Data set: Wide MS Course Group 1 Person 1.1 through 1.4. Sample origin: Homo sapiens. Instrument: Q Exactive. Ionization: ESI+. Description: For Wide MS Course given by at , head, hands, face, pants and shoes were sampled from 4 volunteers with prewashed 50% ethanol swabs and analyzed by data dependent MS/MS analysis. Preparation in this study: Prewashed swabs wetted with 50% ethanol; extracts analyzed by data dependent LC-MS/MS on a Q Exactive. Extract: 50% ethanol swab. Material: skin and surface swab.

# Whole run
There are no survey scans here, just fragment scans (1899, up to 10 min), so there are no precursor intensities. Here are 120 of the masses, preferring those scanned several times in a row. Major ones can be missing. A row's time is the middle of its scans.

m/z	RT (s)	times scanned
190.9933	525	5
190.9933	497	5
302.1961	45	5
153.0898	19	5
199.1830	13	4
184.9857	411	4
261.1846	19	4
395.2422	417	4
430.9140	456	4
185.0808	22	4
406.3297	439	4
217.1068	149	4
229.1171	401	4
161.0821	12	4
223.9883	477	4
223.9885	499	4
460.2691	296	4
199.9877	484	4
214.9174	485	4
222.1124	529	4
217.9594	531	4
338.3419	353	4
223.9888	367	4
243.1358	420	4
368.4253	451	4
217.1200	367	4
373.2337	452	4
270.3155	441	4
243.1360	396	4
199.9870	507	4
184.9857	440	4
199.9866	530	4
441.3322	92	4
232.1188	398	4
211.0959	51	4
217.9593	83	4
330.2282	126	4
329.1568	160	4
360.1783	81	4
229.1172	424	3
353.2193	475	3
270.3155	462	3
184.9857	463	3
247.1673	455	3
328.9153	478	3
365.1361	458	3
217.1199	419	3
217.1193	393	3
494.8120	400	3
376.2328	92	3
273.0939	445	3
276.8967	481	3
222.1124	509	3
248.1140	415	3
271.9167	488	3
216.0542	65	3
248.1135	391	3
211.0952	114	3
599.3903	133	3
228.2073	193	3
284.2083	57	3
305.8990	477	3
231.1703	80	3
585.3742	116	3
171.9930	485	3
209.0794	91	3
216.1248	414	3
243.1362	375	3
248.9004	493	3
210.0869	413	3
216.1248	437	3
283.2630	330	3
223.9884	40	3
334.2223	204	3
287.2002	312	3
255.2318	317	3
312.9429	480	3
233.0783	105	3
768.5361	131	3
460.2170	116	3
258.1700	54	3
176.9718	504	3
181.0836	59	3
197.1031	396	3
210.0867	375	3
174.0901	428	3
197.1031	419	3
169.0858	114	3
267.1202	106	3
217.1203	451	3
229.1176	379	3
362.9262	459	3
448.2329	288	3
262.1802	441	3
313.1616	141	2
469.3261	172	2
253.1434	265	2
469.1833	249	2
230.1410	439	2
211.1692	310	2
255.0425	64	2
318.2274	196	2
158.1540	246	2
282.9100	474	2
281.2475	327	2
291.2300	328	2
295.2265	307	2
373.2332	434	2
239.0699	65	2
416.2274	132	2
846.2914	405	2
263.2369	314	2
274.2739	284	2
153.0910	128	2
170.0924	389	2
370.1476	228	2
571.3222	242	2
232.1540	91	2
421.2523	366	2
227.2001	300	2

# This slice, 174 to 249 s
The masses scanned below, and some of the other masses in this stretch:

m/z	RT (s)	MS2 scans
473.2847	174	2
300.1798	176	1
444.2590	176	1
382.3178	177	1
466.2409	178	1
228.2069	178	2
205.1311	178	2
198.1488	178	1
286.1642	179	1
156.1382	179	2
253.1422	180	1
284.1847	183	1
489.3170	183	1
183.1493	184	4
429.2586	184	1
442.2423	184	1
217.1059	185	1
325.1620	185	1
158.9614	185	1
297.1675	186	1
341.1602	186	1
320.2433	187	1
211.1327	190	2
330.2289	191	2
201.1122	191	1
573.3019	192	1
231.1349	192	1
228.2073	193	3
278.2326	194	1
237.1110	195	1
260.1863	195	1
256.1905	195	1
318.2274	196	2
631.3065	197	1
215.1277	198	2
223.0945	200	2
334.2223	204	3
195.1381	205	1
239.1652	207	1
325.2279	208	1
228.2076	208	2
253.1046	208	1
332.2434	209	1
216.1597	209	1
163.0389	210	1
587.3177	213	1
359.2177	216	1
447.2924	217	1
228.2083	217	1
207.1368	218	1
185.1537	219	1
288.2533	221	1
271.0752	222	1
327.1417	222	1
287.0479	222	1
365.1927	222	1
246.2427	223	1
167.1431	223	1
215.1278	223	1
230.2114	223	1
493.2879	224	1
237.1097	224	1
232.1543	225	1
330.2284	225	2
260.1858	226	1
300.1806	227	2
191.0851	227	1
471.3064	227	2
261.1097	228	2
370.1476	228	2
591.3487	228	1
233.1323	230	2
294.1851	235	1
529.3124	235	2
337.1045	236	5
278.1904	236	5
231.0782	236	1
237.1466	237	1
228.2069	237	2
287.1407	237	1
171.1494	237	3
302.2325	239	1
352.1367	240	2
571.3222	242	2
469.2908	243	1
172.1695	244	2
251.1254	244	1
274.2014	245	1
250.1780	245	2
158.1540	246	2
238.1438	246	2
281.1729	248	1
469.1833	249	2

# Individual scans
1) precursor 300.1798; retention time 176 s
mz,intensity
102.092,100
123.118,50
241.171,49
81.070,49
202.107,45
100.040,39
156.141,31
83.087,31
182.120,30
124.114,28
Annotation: Ion formula probably C15H26NO5+. This scan alone may not settle the call.

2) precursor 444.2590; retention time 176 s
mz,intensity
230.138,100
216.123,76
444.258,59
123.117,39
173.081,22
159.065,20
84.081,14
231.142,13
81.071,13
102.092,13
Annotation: Assigned product ions: 230.138 C11H20NO4+, 216.123 C10H18NO4+. Ion formula probably C22H38NO8+.
Possible structures for C22H37NO8 [M+H]+ (probability):
  CCOC(=O)CCC(=O)OCCN1C(C)(C)CC(OC(=O)CCC(=O)OC)CC1(C)C (in silico): 0.12
  other: 0.88

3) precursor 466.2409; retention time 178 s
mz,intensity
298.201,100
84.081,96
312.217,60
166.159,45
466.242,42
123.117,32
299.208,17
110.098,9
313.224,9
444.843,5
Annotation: Ranked ion formulas (unconfirmed): C22H37NNaO8+, score 0.29. Low-mass fragments fit 166.159 C11H20N+, 123.117 C9H15+, 84.081 C5H10N+.

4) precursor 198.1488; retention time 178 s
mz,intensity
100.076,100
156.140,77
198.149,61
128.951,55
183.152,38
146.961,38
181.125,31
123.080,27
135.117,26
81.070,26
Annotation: C11H20NO2+; most likely C11H19NO2 as [M+H]+. No structure assigned.

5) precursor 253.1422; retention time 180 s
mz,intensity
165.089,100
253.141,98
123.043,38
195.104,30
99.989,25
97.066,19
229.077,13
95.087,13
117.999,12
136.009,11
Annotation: No annotation.

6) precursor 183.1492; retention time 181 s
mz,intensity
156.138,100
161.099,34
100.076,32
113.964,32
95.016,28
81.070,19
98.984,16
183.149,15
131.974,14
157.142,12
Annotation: C10H19N2O+; most likely C10H18N2O as [M+H]+. No structure assigned.

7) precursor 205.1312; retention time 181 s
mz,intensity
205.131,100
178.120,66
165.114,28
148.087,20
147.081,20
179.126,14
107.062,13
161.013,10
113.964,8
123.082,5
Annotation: Ion formula probably C10H18N2NaO+. This scan alone may not settle the call.

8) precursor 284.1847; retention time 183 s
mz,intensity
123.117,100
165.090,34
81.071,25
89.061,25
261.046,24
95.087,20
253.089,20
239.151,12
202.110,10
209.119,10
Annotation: Ion formula probably C15H26NO4+. This spectrum alone may not be enough to confirm it.

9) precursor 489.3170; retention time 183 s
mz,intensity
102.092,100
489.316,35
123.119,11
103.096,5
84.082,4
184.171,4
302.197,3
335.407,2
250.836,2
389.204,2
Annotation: Ranked ion formulas (unconfirmed): C24H45N2O8+, score 0.21. Low-mass fragments fit 102.092 C5H12NO+.

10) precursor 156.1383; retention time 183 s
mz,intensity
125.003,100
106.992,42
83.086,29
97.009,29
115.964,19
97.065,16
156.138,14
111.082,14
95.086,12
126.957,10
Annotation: Ion formula C9H18NO+; adduct and structure open. This scan alone may not settle the call. Much of the strong signal is not assigned to this ion.

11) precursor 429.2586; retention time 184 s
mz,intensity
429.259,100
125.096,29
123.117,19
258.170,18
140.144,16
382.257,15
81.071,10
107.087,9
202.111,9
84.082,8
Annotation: Low-mass fragments fit 140.144 C9H18N+, 125.096 C8H13O+, 123.117 C9H15+.

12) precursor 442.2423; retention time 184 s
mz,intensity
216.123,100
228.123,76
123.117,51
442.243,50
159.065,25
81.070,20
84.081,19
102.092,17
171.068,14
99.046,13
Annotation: Low-mass fragments fit 123.117 C9H15+, 102.092 C5H12NO+, 84.081 C5H10N+, 81.070 C6H9+.

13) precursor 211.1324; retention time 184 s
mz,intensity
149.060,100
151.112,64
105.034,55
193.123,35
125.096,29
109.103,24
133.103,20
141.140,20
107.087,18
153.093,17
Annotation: C12H19O3+; most likely C12H18O3 as [M+H]+. No structure assigned. This scan alone may not settle the call.

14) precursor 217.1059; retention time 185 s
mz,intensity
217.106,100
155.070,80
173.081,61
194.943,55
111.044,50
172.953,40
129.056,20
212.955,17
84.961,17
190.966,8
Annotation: Ion formula probably C9H14N4NaO+. This spectrum alone may not be enough to confirm it.

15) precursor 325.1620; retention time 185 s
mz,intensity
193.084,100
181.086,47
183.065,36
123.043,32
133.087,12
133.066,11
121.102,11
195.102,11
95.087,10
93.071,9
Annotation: Low-mass fragments fit 121.102 C9H13+.

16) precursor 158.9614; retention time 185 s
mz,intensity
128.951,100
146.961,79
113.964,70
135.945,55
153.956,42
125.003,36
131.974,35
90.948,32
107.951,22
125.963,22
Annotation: Reads as salt cluster ion.

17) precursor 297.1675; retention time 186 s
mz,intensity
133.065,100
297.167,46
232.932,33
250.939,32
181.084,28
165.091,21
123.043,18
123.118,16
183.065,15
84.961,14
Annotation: Ion formula probably C14H26NaO5+. This ion alone may not settle the call.

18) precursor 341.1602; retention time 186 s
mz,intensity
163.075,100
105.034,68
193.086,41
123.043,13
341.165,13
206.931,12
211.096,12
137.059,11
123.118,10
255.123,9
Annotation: Ranked ion formulas (unconfirmed): C17H25O7+, score 0.41; C18H21N4O3+, score 0.16. Low-mass fragments fit 123.118 C9H15+.

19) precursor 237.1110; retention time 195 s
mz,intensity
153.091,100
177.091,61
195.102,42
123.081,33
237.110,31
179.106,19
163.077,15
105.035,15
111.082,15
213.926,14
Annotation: Ion formula probably C13H17O4+. This spectrum alone may not be enough to confirm it.

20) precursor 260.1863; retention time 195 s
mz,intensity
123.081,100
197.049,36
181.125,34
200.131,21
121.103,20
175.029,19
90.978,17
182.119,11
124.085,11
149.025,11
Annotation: Ion formula probably C13H26NO4+. This scan alone may not settle the call. Much of the strong signal is not assigned to this ion.

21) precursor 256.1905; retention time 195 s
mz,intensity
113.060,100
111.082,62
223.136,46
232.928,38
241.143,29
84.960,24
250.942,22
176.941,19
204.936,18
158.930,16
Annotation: C14H26NO3+; most likely C14H22O3 as [M+NH4]+. No structure assigned. Much of the strong signal is not assigned to this ion.

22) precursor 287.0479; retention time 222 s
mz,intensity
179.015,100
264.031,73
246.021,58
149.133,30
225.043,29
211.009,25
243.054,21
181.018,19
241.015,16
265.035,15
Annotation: Likely iron adduct ion: FeC13H15N2O2+.

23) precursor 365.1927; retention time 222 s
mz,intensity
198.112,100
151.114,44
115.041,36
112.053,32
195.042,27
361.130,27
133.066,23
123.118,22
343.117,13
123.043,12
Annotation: Unassigned.

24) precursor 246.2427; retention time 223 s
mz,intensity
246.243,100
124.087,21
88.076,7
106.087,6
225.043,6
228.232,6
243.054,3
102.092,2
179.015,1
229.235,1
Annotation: Ion formula C14H32NO2+; adduct and structure open.

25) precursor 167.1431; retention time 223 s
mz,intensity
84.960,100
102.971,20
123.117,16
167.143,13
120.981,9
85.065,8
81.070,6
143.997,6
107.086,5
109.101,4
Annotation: Assigned product ions: 123.117 C9H15+, 109.101 C8H13+, 107.086 C8H11+, 85.065 C5H9O+, 81.070 C6H9+. Ion formula C11H19O+; adduct and structure open. Much of the strong signal is not assigned to this ion.

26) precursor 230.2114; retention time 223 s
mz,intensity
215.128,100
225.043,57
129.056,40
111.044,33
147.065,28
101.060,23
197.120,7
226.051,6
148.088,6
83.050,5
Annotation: Fragments: 101.060 C5H9O2+, 83.050 C5H7O+. Ion formula probably C13H28NO2+. Much of the strong signal is not assigned to this ion.

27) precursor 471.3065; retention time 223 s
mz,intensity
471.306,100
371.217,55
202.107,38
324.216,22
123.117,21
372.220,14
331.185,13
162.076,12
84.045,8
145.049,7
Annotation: Assigned ions: 371.217 C18H31N2O6+, 202.107 C9H16NO4+. Ion formula probably C24H43N2O7+.

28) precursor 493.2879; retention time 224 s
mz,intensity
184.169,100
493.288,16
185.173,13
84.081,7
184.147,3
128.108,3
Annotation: Ion formula probably C24H42N2NaO7+. This ion alone may not settle the call.

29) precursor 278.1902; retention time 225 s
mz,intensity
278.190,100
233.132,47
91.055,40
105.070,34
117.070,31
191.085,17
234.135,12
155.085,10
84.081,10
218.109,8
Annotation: Peaks explained: 191.085 C15H11+, 117.070 C9H9+, 105.070 C8H9+, 91.055 C7H7+. Ion formula C20H24N+; adduct and structure open. Class: Dibenzocycloheptenes.

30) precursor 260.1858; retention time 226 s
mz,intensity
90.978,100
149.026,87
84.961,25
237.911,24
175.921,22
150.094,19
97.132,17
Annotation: Ion formula probably C13H26NO4+. This spectrum alone may not be enough to confirm it. Much of the strong signal is not assigned to this ion.

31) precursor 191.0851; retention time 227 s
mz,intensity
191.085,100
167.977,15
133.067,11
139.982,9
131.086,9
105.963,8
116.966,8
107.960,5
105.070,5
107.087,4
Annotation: Ion formula probably C15H11+. Possibly formed in the source.

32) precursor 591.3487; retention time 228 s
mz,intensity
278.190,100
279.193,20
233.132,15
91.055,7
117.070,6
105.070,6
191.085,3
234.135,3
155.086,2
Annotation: Ranked ion formulas (unconfirmed): C28H51N2O11+, score 0.46. Low-mass fragments fit 117.070 C9H9+, 105.070 C8H9+, 91.055 C7H7+.

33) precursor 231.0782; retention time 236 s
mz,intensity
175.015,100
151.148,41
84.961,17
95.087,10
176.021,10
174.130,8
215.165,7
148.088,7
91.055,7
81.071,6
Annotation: Mass differences fit C4H8 to 175.015.

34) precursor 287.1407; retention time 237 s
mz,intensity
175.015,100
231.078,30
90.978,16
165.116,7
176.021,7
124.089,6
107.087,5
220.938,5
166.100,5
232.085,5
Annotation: Ion formula probably C14H24O4P+.
Possible structures for C14H23O4P [M+H]+ (probability):
  dibutyl phenyl phosphate, CCCCOP(=O)(OCCCC)Oc1ccccc1: 0.38
  other: 0.62

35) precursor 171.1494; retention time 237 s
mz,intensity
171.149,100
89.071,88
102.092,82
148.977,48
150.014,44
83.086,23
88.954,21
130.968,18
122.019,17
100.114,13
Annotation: Peaks explained: 102.092 C5H12NO+, 89.071 C3H9N2O+, 83.086 C6H11+. C9H19N2O+; most likely C9H18N2O as [M+H]+. No structure assigned.

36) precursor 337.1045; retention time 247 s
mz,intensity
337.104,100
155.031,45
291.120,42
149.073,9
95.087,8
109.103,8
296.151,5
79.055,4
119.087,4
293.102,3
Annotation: Ion formula C18H18NaO5+; adduct and structure open. This ion alone may not settle the call.

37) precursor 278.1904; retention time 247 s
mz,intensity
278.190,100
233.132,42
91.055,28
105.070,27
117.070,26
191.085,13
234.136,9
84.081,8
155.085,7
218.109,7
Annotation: Assigned product ions: 233.132 C18H17+, 105.070 C8H9+, 91.055 C7H7+. Ion formula C20H24N+; adduct and structure open.

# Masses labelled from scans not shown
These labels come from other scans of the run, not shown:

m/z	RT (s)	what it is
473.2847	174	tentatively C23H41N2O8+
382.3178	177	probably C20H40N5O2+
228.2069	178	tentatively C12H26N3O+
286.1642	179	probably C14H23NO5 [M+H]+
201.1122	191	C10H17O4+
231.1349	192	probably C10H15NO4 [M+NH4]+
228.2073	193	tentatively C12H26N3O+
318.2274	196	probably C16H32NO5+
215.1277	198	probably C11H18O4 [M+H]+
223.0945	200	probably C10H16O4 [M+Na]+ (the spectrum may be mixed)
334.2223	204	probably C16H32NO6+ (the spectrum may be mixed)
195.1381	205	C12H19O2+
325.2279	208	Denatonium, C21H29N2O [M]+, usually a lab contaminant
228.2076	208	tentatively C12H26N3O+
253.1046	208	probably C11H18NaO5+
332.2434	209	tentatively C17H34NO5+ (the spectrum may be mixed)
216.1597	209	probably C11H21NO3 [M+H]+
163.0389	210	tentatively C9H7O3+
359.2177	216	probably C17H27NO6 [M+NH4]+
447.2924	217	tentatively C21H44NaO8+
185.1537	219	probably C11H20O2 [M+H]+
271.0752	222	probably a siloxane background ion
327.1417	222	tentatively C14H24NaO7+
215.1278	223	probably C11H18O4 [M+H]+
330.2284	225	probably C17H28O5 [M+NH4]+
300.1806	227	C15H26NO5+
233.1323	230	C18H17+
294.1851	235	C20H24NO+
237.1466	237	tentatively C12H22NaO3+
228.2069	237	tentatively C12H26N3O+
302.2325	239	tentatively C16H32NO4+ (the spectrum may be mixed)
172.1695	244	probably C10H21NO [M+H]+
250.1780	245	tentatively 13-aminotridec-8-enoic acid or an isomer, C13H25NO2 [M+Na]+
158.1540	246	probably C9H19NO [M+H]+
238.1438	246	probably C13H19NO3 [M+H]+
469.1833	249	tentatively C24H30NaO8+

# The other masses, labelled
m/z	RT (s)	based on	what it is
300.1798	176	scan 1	tentatively C15H26NO5+
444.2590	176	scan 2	tentatively C22H38NO8+
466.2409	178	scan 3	unknown
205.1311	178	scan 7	tentatively C10H18N2NaO+
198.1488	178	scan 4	probably C11H19NO2 [M+H]+
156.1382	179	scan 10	probably C9H18NO+ (the spectrum may be mixed)
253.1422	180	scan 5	unknown
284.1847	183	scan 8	tentatively C15H26NO4+
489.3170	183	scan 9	unknown
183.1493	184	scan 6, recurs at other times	probably C10H18N2O [M+H]+ (perhaps background, or a peak's tail)
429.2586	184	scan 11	unknown
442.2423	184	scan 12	unknown
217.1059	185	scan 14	tentatively C9H14N4NaO+
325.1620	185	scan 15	unknown
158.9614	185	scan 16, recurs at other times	probably a salt cluster ion (perhaps background, or a peak's tail)
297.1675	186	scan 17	tentatively C14H26NaO5+
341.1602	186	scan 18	unknown
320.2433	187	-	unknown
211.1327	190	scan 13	probably C12H18O3 [M+H]+
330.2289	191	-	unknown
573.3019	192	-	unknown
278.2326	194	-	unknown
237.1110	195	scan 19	tentatively C13H17O4+
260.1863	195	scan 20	tentatively C13H26NO4+ (the spectrum may be mixed)
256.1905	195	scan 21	probably C14H22O3 [M+NH4]+ (the spectrum may be mixed)
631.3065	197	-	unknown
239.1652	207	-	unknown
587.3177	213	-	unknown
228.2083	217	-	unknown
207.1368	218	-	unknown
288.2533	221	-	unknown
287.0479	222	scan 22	probably an iron adduct ion
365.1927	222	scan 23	unknown
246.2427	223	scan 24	probably C14H32NO2+
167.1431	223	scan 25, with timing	probably [M+H-H2O]+ of the molecule that gives 185.1537 (C11H20O2)
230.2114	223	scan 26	tentatively C13H28NO2+ (the spectrum may be mixed)
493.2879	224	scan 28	tentatively C24H42N2NaO7+
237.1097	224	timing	probably [M+Na]+ of the molecule that gives 215.1278 (C11H18O4)
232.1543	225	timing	probably [M+NH4]+ of the molecule that gives 215.1278 (C11H18O4)
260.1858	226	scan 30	tentatively C13H26NO4+ (the spectrum may be mixed)
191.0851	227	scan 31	tentatively C15H11+
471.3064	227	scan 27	tentatively C24H43N2O7+
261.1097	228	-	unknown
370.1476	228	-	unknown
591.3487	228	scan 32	unknown
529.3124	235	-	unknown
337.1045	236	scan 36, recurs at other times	probably C18H18NaO5+ (perhaps background, or a peak's tail)
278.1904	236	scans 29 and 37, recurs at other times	C20H24N+ (perhaps background, or a peak's tail)
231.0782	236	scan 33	unknown
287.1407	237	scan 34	tentatively C14H24O4P+
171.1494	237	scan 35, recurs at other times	probably C9H18N2O [M+H]+ (perhaps background, or a peak's tail)
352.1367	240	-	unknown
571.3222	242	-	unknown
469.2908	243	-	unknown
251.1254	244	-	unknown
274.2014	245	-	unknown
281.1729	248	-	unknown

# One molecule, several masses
- At 219 s, 2 masses probably come from one molecule, C11H20O2: 185.1537 [M+H]+ and 167.1431 [M+H-H2O]+.
- At 223 s, 3 masses probably come from one molecule, C11H18O4: 215.1278 [M+H]+, 237.1097 [M+Na]+ and 232.1543 [M+NH4]+.